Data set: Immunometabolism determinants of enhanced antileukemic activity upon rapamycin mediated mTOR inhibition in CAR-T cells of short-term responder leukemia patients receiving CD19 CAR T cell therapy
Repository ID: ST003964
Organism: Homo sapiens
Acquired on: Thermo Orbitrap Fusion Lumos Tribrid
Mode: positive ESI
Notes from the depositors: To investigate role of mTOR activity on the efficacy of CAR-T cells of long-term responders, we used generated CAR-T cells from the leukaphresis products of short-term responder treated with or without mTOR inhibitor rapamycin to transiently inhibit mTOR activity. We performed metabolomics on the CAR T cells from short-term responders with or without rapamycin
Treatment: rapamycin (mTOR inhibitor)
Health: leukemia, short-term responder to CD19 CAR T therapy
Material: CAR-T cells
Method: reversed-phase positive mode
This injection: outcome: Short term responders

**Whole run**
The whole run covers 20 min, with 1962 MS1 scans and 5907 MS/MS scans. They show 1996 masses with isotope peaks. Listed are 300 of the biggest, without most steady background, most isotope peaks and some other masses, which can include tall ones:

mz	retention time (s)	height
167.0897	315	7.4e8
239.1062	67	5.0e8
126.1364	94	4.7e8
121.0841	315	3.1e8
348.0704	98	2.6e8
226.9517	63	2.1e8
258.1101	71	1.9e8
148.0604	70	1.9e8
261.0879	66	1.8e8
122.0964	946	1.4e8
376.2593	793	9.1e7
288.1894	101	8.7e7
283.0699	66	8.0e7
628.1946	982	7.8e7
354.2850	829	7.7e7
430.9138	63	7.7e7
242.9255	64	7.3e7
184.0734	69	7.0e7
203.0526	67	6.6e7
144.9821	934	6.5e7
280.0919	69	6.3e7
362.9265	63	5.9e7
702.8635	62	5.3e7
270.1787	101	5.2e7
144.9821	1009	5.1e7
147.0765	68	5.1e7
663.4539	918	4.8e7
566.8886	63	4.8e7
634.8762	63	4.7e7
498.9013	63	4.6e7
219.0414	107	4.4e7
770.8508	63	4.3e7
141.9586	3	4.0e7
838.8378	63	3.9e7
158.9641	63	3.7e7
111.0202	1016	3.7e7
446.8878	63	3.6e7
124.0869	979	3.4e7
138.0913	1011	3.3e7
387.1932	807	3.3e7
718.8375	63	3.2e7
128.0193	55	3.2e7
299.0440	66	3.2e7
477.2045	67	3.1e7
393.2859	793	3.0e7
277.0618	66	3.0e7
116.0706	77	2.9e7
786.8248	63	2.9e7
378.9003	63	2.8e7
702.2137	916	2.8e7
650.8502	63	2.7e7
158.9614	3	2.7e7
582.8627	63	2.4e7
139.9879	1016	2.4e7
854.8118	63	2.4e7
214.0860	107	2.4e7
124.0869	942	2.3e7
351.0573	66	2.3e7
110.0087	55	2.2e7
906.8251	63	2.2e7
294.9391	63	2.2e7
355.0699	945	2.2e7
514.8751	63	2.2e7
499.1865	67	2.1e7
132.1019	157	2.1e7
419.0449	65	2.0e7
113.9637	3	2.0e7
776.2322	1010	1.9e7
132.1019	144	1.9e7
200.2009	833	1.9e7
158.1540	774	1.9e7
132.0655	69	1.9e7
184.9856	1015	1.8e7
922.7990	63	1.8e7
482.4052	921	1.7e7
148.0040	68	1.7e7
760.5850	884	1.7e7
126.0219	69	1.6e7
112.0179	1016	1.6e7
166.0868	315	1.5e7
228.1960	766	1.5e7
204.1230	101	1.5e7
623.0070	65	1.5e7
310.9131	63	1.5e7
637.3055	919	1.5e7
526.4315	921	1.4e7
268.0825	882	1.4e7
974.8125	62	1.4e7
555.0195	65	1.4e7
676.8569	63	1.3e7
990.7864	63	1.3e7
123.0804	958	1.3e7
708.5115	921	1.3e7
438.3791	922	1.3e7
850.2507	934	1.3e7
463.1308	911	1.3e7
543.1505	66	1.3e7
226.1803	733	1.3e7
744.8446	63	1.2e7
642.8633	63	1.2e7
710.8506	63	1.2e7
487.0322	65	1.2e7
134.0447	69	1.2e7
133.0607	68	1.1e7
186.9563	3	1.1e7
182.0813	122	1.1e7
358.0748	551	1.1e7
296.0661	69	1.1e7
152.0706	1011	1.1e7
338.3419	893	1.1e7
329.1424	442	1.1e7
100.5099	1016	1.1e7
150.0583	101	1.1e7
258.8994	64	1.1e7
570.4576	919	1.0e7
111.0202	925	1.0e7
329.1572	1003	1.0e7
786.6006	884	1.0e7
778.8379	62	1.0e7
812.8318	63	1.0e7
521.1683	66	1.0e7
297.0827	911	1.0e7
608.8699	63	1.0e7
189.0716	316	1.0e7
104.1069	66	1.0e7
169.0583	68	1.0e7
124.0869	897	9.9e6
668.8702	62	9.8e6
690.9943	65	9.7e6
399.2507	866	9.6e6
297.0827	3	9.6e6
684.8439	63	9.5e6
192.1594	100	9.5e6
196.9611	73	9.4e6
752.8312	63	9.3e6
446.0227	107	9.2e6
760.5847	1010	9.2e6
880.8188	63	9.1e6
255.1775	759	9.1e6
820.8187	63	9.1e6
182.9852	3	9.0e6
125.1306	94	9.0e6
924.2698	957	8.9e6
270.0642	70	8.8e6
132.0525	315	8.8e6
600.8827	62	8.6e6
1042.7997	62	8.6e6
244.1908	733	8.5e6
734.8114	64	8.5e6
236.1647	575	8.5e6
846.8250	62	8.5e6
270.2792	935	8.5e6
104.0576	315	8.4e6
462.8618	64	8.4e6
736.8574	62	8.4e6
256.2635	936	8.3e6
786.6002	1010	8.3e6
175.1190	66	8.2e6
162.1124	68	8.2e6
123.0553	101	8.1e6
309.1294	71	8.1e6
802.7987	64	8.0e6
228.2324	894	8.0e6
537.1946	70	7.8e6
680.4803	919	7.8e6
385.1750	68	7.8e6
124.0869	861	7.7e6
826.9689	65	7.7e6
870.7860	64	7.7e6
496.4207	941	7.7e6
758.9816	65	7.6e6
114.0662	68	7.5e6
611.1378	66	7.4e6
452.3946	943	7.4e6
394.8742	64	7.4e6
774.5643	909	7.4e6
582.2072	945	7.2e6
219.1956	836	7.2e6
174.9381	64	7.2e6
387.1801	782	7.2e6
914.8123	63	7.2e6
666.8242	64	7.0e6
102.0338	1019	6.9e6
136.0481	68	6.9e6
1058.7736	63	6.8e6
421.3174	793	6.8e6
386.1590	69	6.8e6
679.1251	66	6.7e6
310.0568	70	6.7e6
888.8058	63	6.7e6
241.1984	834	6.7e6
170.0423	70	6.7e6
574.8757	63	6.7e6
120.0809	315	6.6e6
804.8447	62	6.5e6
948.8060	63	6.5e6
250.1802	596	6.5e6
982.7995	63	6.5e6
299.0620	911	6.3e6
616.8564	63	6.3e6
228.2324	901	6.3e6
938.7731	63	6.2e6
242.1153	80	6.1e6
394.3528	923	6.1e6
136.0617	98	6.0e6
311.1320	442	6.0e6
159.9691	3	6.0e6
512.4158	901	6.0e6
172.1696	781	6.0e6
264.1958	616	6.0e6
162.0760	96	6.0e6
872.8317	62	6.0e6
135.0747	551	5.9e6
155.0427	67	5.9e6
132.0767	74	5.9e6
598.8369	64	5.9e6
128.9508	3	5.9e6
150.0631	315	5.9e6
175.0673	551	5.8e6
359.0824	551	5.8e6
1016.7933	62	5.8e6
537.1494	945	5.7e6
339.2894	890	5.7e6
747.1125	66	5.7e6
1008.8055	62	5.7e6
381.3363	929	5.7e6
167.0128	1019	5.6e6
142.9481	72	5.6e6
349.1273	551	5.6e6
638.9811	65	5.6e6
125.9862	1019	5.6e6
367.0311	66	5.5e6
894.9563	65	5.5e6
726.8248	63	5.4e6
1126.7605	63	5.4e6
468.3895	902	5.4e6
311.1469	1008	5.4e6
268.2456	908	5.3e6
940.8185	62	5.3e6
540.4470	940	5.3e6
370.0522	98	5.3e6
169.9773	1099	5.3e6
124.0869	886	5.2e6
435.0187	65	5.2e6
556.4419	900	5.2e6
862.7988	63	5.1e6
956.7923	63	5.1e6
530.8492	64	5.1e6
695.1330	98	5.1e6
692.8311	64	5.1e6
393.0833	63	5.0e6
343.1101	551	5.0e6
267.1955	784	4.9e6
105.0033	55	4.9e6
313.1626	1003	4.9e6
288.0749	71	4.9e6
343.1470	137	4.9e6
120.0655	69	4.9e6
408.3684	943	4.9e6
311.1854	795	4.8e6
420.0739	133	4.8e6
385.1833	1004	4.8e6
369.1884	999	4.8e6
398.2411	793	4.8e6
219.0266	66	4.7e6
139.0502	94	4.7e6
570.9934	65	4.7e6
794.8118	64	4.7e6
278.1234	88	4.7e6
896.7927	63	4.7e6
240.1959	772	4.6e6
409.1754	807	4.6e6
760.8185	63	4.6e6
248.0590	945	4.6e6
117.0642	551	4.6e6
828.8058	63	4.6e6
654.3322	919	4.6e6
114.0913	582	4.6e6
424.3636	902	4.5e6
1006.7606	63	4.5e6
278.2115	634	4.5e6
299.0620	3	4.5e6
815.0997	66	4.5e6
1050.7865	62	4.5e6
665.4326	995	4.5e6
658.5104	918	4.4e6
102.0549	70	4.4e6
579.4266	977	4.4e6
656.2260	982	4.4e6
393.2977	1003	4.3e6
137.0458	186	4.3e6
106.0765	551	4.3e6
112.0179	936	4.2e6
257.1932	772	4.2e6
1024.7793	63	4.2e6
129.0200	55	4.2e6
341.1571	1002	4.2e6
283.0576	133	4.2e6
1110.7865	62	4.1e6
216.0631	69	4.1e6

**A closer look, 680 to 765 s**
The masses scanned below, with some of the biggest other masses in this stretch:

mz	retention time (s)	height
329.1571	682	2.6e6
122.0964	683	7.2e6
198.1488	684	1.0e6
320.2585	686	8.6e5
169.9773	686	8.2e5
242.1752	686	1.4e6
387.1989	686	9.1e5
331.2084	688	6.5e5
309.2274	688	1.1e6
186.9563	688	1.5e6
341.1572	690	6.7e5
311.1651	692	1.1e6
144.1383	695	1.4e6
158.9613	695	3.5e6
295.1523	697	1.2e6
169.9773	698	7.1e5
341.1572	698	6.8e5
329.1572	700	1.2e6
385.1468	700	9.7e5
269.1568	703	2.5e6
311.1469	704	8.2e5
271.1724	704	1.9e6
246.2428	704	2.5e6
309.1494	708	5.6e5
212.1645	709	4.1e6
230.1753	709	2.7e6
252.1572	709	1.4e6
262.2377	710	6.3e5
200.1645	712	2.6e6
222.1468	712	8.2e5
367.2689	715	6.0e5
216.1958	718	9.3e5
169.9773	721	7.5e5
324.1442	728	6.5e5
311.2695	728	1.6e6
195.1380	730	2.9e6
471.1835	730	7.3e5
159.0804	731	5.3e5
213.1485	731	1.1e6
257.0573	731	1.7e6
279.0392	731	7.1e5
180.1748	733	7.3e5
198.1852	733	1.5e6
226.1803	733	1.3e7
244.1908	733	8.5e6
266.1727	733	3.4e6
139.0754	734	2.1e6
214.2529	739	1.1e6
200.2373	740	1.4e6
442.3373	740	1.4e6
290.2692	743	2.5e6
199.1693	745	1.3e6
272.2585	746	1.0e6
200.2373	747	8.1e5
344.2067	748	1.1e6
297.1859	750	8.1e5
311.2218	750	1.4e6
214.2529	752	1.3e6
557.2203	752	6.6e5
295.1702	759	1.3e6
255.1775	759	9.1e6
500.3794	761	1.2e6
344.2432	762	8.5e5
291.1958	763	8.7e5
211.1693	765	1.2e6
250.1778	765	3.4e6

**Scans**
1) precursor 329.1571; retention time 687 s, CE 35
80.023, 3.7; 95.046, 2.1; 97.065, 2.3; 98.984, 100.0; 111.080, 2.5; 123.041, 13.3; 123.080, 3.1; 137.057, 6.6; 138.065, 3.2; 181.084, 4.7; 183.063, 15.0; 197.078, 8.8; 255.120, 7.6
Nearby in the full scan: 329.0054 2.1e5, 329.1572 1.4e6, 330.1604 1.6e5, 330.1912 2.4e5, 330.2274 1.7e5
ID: Formula candidates: C14H26NaO7+ 0.30. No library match.

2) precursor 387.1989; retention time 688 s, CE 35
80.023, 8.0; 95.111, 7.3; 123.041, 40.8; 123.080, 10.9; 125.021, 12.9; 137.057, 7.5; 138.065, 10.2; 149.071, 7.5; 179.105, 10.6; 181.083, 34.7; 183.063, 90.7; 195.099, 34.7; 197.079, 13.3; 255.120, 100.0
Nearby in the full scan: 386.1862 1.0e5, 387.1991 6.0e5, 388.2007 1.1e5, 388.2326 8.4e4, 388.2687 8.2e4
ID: C17H32NaO8+; most likely C17H32O8 as [M+Na]+. No structure assigned.
Peak assignments:
  255.120 C11H20NaO5+
  197.079 C8H14NaO4+
  195.099 C9H16NaO3+
  183.063 C7H12NaO4+
  181.083 C8H14NaO3+
  179.105 C9H16NaO2+
  137.057 C6H10NaO2+
  125.021 C4H6NaO3+
  123.080 C8H11O+
  123.041 C5H8NaO2+

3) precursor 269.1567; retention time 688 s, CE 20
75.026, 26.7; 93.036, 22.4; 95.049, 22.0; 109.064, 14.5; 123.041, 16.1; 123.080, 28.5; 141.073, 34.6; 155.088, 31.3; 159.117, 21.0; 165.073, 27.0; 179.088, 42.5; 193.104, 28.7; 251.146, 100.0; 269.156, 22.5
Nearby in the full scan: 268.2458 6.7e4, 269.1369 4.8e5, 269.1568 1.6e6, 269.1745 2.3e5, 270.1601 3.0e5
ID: Precursor loses H2O to 251.146. Formula candidates: C15H25O2S+ 0.83. Assuming C15H25O2S+: peaks explained: 251.146 C15H23OS+, 193.104 C12H17S+, 179.088 C11H15S+, 165.073 C10H13S+, 159.117 C12H15+, 155.088 C9H15S+, 141.073 C8H13S+, 123.080 C8H11O+, 109.064 C7H9O+, 95.049 C6H7O+, 93.036 C3H9OS+, 75.026 C3H7S+. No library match.

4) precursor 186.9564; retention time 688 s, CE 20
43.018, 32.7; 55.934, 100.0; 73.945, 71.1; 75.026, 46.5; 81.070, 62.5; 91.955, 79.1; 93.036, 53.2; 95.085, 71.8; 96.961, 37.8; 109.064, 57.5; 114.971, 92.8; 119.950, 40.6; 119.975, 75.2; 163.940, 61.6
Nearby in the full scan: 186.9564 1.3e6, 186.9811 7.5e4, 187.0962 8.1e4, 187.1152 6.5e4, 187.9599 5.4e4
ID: Reads as iron adduct ion (FeC4H5NO4+).

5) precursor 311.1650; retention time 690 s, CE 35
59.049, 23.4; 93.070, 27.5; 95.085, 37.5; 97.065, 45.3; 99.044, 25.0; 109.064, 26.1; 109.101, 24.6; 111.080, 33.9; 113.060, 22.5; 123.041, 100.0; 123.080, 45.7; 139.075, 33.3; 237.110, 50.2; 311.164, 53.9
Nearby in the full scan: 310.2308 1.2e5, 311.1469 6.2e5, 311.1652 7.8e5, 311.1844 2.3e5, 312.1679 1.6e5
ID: Fragments with one fitting formula: 139.075 C8H11O2+, 123.080 C8H11O+, 113.060 C6H9O2+, 111.080 C7H11O+, 109.101 C8H13+, 109.064 C7H9O+, 99.044 C5H7O2+, 97.065 C6H9O+, 95.085 C7H11+, 93.070 C7H9+, 59.049 C3H7O+. No formula scored well. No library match. The spectrum may be mixed.

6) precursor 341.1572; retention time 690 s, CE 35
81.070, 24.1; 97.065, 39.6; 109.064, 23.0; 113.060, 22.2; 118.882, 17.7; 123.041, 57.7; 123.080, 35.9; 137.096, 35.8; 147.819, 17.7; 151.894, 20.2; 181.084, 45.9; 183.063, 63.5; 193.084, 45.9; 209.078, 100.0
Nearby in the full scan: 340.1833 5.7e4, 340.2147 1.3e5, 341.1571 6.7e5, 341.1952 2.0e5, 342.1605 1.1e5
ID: C15H26NaO7+; most likely C15H26O7 as [M+Na]+. No structure assigned. A better scan would help confirm this.
Peak assignments:
  209.078 C9H14NaO4+
  193.084 C9H14NaO3+
  183.063 C7H12NaO4+
  181.084 C8H14NaO3+
  137.096 C9H13O+
  123.080 C8H11O+
  123.041 C5H8NaO2+
  113.060 C6H9O2+
  109.064 C7H9O+
  97.065 C6H9O+
  81.070 C6H9+

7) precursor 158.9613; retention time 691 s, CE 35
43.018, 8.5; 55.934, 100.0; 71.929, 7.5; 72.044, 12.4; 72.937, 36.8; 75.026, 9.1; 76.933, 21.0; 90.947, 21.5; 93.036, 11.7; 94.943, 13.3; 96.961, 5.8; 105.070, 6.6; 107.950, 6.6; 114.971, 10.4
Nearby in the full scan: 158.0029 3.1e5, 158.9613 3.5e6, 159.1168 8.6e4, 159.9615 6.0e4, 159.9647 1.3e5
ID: Likely salt cluster ion.

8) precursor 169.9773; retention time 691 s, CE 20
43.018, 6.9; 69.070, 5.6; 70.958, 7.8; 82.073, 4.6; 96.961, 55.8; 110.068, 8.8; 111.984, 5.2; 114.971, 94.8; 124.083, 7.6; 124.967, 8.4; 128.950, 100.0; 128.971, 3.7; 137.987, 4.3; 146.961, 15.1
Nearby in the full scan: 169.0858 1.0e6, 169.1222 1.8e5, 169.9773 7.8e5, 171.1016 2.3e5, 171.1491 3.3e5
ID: Likely inorganic or metal-containing ion.

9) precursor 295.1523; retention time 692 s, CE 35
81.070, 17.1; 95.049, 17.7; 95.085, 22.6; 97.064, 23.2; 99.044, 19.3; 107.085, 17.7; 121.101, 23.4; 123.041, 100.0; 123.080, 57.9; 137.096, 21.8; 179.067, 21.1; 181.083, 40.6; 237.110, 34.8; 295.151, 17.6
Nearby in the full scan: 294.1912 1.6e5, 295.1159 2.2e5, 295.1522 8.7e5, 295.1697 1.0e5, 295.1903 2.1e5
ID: Best ion formula, uncertain: C14H24NaO5+. A better scan would help confirm this.
Peak assignments:
  295.151 C14H24NaO5+ precursor
  237.110 C11H18NaO4+ (C3H6O lost)
  181.083 C8H14NaO3+
  179.067 C8H12NaO3+
  137.096 C9H13O+
  123.080 C8H11O+
  123.041 C5H8NaO2+
  121.101 C9H13+
  107.085 C8H11+
  99.044 C5H7O2+
  97.064 C6H9O+
  95.085 C7H11+
  95.049 C6H7O+
  81.070 C6H9+

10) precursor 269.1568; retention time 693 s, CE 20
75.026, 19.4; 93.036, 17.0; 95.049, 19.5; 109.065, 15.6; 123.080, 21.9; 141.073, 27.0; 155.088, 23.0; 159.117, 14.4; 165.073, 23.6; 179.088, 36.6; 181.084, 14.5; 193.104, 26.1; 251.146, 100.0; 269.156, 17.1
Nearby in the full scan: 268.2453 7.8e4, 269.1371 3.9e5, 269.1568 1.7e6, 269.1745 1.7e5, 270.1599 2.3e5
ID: Precursor loses H2O to 251.146. Formula candidates: C15H25O2S+ 0.90. Assuming C15H25O2S+: fragment formulas: 251.146 C15H23OS+, 193.104 C12H17S+, 179.088 C11H15S+, 165.073 C10H13S+, 159.117 C12H15+, 155.088 C9H15S+, 141.073 C8H13S+, 123.080 C8H11O+, 109.065 C7H9O+, 95.049 C6H7O+, 93.036 C3H9OS+, 75.026 C3H7S+. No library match.

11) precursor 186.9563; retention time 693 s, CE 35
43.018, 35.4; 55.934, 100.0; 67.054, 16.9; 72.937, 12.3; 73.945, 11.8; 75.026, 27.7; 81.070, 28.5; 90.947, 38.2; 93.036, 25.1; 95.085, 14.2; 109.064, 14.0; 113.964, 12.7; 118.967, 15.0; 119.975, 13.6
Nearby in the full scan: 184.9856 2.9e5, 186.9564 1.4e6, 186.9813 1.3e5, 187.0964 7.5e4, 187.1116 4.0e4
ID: Reads as iron adduct ion (FeC4H5NO4+).

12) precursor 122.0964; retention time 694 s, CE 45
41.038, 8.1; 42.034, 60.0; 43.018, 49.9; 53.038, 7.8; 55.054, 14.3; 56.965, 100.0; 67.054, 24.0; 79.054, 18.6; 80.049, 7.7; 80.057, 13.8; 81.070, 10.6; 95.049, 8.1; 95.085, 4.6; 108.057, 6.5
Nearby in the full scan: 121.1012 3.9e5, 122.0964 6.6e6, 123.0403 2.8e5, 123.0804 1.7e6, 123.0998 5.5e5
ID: Best ion formula, uncertain: C8H12N+. Much of the strong signal is not assigned to this ion.

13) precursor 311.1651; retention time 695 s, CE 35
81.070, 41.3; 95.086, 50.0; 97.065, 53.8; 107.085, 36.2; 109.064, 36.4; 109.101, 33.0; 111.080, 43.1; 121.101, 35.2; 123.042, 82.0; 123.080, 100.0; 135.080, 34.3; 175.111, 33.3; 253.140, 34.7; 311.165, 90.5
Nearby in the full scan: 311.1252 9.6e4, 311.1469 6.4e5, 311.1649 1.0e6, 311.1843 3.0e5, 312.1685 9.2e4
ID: Fragments with one fitting formula: 135.080 C9H11O+, 123.080 C8H11O+, 121.101 C9H13+, 111.080 C7H11O+, 109.101 C8H13+, 109.064 C7H9O+, 107.085 C8H11+, 97.065 C6H9O+, 95.086 C7H11+, 81.070 C6H9+. No formula scored well. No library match.

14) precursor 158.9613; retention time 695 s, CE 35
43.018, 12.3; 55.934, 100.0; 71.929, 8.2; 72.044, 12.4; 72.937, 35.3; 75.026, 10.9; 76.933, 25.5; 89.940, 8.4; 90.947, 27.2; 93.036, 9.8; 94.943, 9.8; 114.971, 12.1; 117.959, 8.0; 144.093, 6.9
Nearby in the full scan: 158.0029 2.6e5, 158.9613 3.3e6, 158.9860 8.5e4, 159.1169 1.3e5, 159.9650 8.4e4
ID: Likely salt cluster ion.

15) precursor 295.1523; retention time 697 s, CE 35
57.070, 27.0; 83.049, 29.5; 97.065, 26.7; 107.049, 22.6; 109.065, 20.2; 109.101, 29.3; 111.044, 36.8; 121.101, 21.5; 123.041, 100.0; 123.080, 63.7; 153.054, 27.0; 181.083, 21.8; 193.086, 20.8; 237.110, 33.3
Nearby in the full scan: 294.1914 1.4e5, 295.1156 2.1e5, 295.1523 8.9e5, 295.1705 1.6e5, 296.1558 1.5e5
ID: Best ion formula, uncertain: C14H24NaO5+. A better scan would help confirm this.
Peak assignments:
  237.110 C11H18NaO4+ (C3H6O lost)
  193.086 C11H13O3+
  181.083 C8H14NaO3+
  153.054 C8H9O3+
  123.080 C8H11O+
  123.041 C5H8NaO2+
  121.101 C9H13+
  111.044 C6H7O2+
  109.101 C8H13+
  109.065 C7H9O+
  107.049 C7H7O+
  97.065 C6H9O+
  83.049 C5H7O+
  57.070 C4H9+

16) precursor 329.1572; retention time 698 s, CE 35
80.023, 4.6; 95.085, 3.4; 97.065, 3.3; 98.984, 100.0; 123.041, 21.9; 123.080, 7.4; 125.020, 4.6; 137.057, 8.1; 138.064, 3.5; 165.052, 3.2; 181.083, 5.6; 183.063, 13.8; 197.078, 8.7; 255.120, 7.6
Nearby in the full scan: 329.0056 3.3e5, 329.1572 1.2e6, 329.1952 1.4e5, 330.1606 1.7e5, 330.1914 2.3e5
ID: Fragments with one fitting formula: 123.080 C8H11O+. Formula candidates: C14H26NaO7+ 0.29. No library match.

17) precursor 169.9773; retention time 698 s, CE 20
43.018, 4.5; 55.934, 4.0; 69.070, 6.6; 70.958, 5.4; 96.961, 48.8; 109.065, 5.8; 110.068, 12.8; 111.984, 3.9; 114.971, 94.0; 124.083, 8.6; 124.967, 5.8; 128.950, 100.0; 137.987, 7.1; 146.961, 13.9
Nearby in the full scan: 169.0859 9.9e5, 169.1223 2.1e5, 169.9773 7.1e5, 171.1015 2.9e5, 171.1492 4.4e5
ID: Likely inorganic or metal-containing ion.

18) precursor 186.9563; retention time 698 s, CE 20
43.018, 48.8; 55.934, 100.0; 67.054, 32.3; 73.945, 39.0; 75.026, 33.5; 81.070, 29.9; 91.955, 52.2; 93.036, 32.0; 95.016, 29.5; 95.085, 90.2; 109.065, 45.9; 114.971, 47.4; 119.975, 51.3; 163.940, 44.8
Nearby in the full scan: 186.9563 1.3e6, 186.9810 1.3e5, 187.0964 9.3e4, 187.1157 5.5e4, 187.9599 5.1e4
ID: Reads as iron adduct ion (FeC4H5NO4+).

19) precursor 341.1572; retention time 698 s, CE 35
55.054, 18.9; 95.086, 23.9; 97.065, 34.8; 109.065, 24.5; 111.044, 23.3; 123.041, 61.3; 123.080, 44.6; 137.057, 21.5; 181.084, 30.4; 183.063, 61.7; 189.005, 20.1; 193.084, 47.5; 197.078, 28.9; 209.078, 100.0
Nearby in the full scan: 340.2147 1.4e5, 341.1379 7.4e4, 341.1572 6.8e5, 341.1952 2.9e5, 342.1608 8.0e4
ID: C15H26NaO7+; most likely C15H26O7 as [M+Na]+. No structure assigned. A better scan would help confirm this.
Peak assignments:
  209.078 C9H14NaO4+
  197.078 C8H14NaO4+
  193.084 C9H14NaO3+
  183.063 C7H12NaO4+
  181.084 C8H14NaO3+
  137.057 C6H10NaO2+
  123.080 C8H11O+
  123.041 C5H8NaO2+
  111.044 C6H7O2+
  109.065 C7H9O+
  97.065 C6H9O+
  95.086 C7H11+
  55.054 C4H7+

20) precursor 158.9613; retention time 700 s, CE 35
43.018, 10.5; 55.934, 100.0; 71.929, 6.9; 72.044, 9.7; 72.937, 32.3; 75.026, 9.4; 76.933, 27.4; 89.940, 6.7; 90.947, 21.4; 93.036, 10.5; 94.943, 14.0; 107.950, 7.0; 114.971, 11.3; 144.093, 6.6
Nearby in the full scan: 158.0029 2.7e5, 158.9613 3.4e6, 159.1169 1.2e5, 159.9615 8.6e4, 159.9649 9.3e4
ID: Likely salt cluster ion.

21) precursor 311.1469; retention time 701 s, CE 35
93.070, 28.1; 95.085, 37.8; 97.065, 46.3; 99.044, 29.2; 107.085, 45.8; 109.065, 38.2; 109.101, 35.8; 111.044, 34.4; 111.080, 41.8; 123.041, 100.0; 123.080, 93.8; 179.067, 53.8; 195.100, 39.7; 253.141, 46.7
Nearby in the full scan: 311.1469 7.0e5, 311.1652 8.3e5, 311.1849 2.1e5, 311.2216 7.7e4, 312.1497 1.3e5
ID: Best ion formula, uncertain: C14H24NaO6+. The call may need more than this one scan. The spectrum may be mixed.
Peak assignments:
  253.141 C12H22NaO4+ (C2H2O2 lost)
  195.100 C9H16NaO3+
  179.067 C8H12NaO3+
  123.080 C8H11O+
  123.041 C5H8NaO2+
  111.080 C7H11O+
  111.044 C6H7O2+
  109.101 C8H13+
  109.065 C7H9O+
  107.085 C8H11+
  99.044 C5H7O2+
  97.065 C6H9O+
  95.085 C7H11+
  93.070 C7H9+

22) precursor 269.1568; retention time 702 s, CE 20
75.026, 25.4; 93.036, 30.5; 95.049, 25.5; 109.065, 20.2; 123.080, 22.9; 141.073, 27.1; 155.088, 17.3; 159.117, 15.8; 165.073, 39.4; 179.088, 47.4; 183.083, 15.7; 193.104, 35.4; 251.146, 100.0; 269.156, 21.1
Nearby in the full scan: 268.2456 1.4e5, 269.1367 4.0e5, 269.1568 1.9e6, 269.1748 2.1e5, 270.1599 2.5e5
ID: Precursor loses H2O to 251.146. Formula candidates: C15H25O2S+ 0.87. Assuming C15H25O2S+: assigned product ions: 251.146 C15H23OS+, 193.104 C12H17S+, 183.083 C10H15OS+, 179.088 C11H15S+, 165.073 C10H13S+, 159.117 C12H15+, 155.088 C9H15S+, 141.073 C8H13S+, 123.080 C8H11O+, 109.065 C7H9O+, 95.049 C6H7O+, 93.036 C3H9OS+, 75.026 C3H7S+. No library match.

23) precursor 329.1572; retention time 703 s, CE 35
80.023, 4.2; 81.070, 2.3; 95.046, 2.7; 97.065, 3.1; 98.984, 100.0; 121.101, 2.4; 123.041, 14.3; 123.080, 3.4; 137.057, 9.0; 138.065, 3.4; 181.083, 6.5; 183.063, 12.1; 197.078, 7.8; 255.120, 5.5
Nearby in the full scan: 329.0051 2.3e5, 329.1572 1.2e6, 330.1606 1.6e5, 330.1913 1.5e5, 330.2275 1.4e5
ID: Best ion formula, uncertain: C14H26NaO7+. The call may need more than this one scan.
Peak assignments:
  255.120 C11H20NaO5+ (C3H6O2 lost)
  197.078 C8H14NaO4+
  183.063 C7H12NaO4+
  181.083 C8H14NaO3+
  137.057 C6H10NaO2+
  123.041 C5H8NaO2+

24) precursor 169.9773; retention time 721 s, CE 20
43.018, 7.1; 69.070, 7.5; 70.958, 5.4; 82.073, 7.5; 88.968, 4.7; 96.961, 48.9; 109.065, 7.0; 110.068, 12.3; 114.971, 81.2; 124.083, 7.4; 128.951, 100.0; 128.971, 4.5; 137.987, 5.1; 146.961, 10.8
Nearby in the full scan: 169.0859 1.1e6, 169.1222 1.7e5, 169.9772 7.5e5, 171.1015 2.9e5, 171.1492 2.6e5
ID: Likely inorganic or metal-containing ion.

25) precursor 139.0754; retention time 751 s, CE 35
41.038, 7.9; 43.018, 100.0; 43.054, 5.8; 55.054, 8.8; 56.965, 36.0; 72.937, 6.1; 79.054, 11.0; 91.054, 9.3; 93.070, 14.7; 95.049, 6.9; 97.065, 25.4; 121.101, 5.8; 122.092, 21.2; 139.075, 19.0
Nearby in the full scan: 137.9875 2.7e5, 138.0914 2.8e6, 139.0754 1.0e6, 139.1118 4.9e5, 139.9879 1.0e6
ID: C8H11O2+; most likely C8H10O2 as [M+H]+. No structure assigned.
Ranked candidates for C8H10O2 [M+H]+:
  3-Acetyl-2,5-dimethylfuran, CC(=O)c1cc(C)oc1C: 36%
  2-Acetyl-3,5-dimethylfuran, CC(=O)c1oc(C)cc1C: 4%
  1-(4-methylfuran-2-yl)propan-2-one, CC(=O)Cc1cc(C)co1: 3%
  none of these: 57%
Peak assignments:
  139.075 C8H11O2+ precursor
  97.065 C6H9O+ (C2H2O lost)
  95.049 C6H7O+ (C2H4O lost)
  93.070 C7H9+ (CH2O2 lost)
  91.054 C7H7+ (CH4O2 lost)
  79.054 C6H7+ (C2H4O2 lost)
  55.054 C4H7+ (C4H4O2 lost)
  43.054 C3H7+ (C5H4O2 lost)
  43.018 C2H3O+ (C6H8O lost)
  41.038 C3H5+ (C5H6O2 lost)

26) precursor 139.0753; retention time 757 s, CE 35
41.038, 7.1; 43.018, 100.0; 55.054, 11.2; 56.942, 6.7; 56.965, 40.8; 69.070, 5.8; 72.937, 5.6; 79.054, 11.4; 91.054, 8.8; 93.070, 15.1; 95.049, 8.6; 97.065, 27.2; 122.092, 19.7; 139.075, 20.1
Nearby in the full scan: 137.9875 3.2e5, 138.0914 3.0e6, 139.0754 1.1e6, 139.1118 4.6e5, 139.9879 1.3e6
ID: C8H11O2+; most likely C8H10O2 as [M+H]+. No structure assigned.
Ranked candidates for C8H10O2 [M+H]+:
  3-Acetyl-2,5-dimethylfuran, CC(=O)c1cc(C)oc1C: 36%
  2-Acetyl-3,5-dimethylfuran, CC(=O)c1oc(C)cc1C: 4%
  1-(4-methylfuran-2-yl)propan-2-one, CC(=O)Cc1cc(C)co1: 3%
  none of these: 57%
Peak assignments:
  139.075 C8H11O2+ precursor
  97.065 C6H9O+ (C2H2O lost)
  95.049 C6H7O+ (C2H4O lost)
  93.070 C7H9+ (CH2O2 lost)
  91.054 C7H7+ (CH4O2 lost)
  79.054 C6H7+ (C2H4O2 lost)
  69.070 C5H9+ (C3H2O2 lost)
  55.054 C4H7+ (C4H4O2 lost)
  43.018 C2H3O+ (C6H8O lost)
  41.038 C3H5+ (C5H6O2 lost)

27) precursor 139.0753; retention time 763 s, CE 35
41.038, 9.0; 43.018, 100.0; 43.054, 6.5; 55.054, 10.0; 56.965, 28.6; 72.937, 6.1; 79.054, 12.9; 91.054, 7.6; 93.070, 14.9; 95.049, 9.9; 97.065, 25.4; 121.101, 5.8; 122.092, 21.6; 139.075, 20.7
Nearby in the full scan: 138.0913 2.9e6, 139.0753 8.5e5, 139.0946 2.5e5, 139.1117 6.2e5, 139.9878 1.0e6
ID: C8H11O2+; most likely C8H10O2 as [M+H]+. No structure assigned.
Ranked candidates for C8H10O2 [M+H]+:
  3-Acetyl-2,5-dimethylfuran, CC(=O)c1cc(C)oc1C: 36%
  2-Acetyl-3,5-dimethylfuran, CC(=O)c1oc(C)cc1C: 4%
  1-(4-methylfuran-2-yl)propan-2-one, CC(=O)Cc1cc(C)co1: 3%
  none of these: 57%
Peak assignments:
  139.075 C8H11O2+ precursor
  97.065 C6H9O+ (C2H2O lost)
  95.049 C6H7O+ (C2H4O lost)
  93.070 C7H9+ (CH2O2 lost)
  91.054 C7H7+ (CH4O2 lost)
  79.054 C6H7+ (C2H4O2 lost)
  55.054 C4H7+ (C4H4O2 lost)
  43.054 C3H7+ (C5H4O2 lost)
  43.018 C2H3O+ (C6H8O lost)
  41.038 C3H5+ (C5H6O2 lost)

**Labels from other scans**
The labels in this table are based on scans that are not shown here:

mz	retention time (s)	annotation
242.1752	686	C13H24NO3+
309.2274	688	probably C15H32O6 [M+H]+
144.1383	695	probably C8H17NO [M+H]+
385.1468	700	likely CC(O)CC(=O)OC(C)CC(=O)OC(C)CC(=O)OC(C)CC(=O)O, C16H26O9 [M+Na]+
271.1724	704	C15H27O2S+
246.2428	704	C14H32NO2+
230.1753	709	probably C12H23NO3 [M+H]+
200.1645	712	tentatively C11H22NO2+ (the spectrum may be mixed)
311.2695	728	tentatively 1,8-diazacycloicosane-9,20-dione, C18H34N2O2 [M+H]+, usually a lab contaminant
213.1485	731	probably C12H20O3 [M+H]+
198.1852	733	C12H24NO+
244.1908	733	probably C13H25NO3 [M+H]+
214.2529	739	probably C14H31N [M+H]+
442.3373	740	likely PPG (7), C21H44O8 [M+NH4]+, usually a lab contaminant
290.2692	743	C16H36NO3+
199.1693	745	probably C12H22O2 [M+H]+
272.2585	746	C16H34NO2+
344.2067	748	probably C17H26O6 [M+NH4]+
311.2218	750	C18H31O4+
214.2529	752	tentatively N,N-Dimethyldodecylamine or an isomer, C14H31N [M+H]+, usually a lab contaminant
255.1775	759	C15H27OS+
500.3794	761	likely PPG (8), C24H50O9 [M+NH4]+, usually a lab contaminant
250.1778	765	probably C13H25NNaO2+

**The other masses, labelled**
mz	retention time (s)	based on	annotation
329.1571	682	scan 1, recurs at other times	unknown (perhaps background, or a peak's tail)
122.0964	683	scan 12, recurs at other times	tentatively C8H12N+ (the spectrum may be mixed) (perhaps background, or a peak's tail)
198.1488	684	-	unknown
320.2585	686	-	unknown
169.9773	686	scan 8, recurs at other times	probably an inorganic or metal-containing ion (perhaps background, or a peak's tail)
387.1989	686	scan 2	probably C17H32O8 [M+Na]+
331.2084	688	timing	probably [M+Na]+ of the molecule that gives 309.2274 (C15H32O6)
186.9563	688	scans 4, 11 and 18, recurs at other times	probably an iron adduct ion (perhaps background, or a peak's tail)
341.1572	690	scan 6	probably C15H26O7 [M+Na]+
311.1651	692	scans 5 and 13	unknown
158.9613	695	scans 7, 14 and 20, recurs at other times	probably a salt cluster ion (perhaps background, or a peak's tail)
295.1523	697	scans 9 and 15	tentatively C14H24NaO5+
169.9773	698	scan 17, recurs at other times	probably an inorganic or metal-containing ion (perhaps background, or a peak's tail)
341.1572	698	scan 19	probably C15H26O7 [M+Na]+
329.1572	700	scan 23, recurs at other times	tentatively C14H26NaO7+ (perhaps background, or a peak's tail)
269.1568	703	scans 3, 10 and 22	unknown
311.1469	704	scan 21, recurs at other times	tentatively C14H24NaO6+ (the spectrum may be mixed) (perhaps background, or a peak's tail)
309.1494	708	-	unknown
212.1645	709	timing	probably [M+H-H2O]+ of the molecule that gives 230.1753 (C12H23NO3)
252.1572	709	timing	probably [M+Na]+ of the molecule that gives 230.1753 (C12H23NO3)
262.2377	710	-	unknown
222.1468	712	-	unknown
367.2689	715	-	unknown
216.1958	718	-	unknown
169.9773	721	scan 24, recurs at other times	probably an inorganic or metal-containing ion (perhaps background, or a peak's tail)
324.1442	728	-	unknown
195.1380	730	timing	probably [M+H-H2O]+ of the molecule that gives 213.1485 (C12H20O3)
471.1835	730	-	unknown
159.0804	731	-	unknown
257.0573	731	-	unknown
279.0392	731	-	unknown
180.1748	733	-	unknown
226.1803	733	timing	probably [M+H-H2O]+ of the molecule that gives 244.1908 (C13H25NO3)
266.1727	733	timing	probably [M+Na]+ of the molecule that gives 244.1908 (C13H25NO3)
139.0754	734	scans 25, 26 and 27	probably C8H10O2 [M+H]+
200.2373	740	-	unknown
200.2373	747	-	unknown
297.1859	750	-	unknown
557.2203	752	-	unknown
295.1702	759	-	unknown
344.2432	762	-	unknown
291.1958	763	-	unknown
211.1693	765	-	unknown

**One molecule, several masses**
- At 688 s, 2 masses probably come from one molecule, C15H32O6: 309.2274 [M+H]+ and 331.2084 [M+Na]+.
- At 709 s, 3 masses probably come from one molecule, C12H23NO3: 230.1753 [M+H]+, 252.1572 [M+Na]+ and 212.1645 [M+H-H2O]+.
- At 731 s, 2 masses probably come from one molecule, C12H20O3: 213.1485 [M+H]+ and 195.1380 [M+H-H2O]+.
- At 733 s, 3 masses probably come from one molecule, C13H25NO3: 244.1908 [M+H]+, 266.1727 [M+Na]+ and 226.1803 [M+H-H2O]+.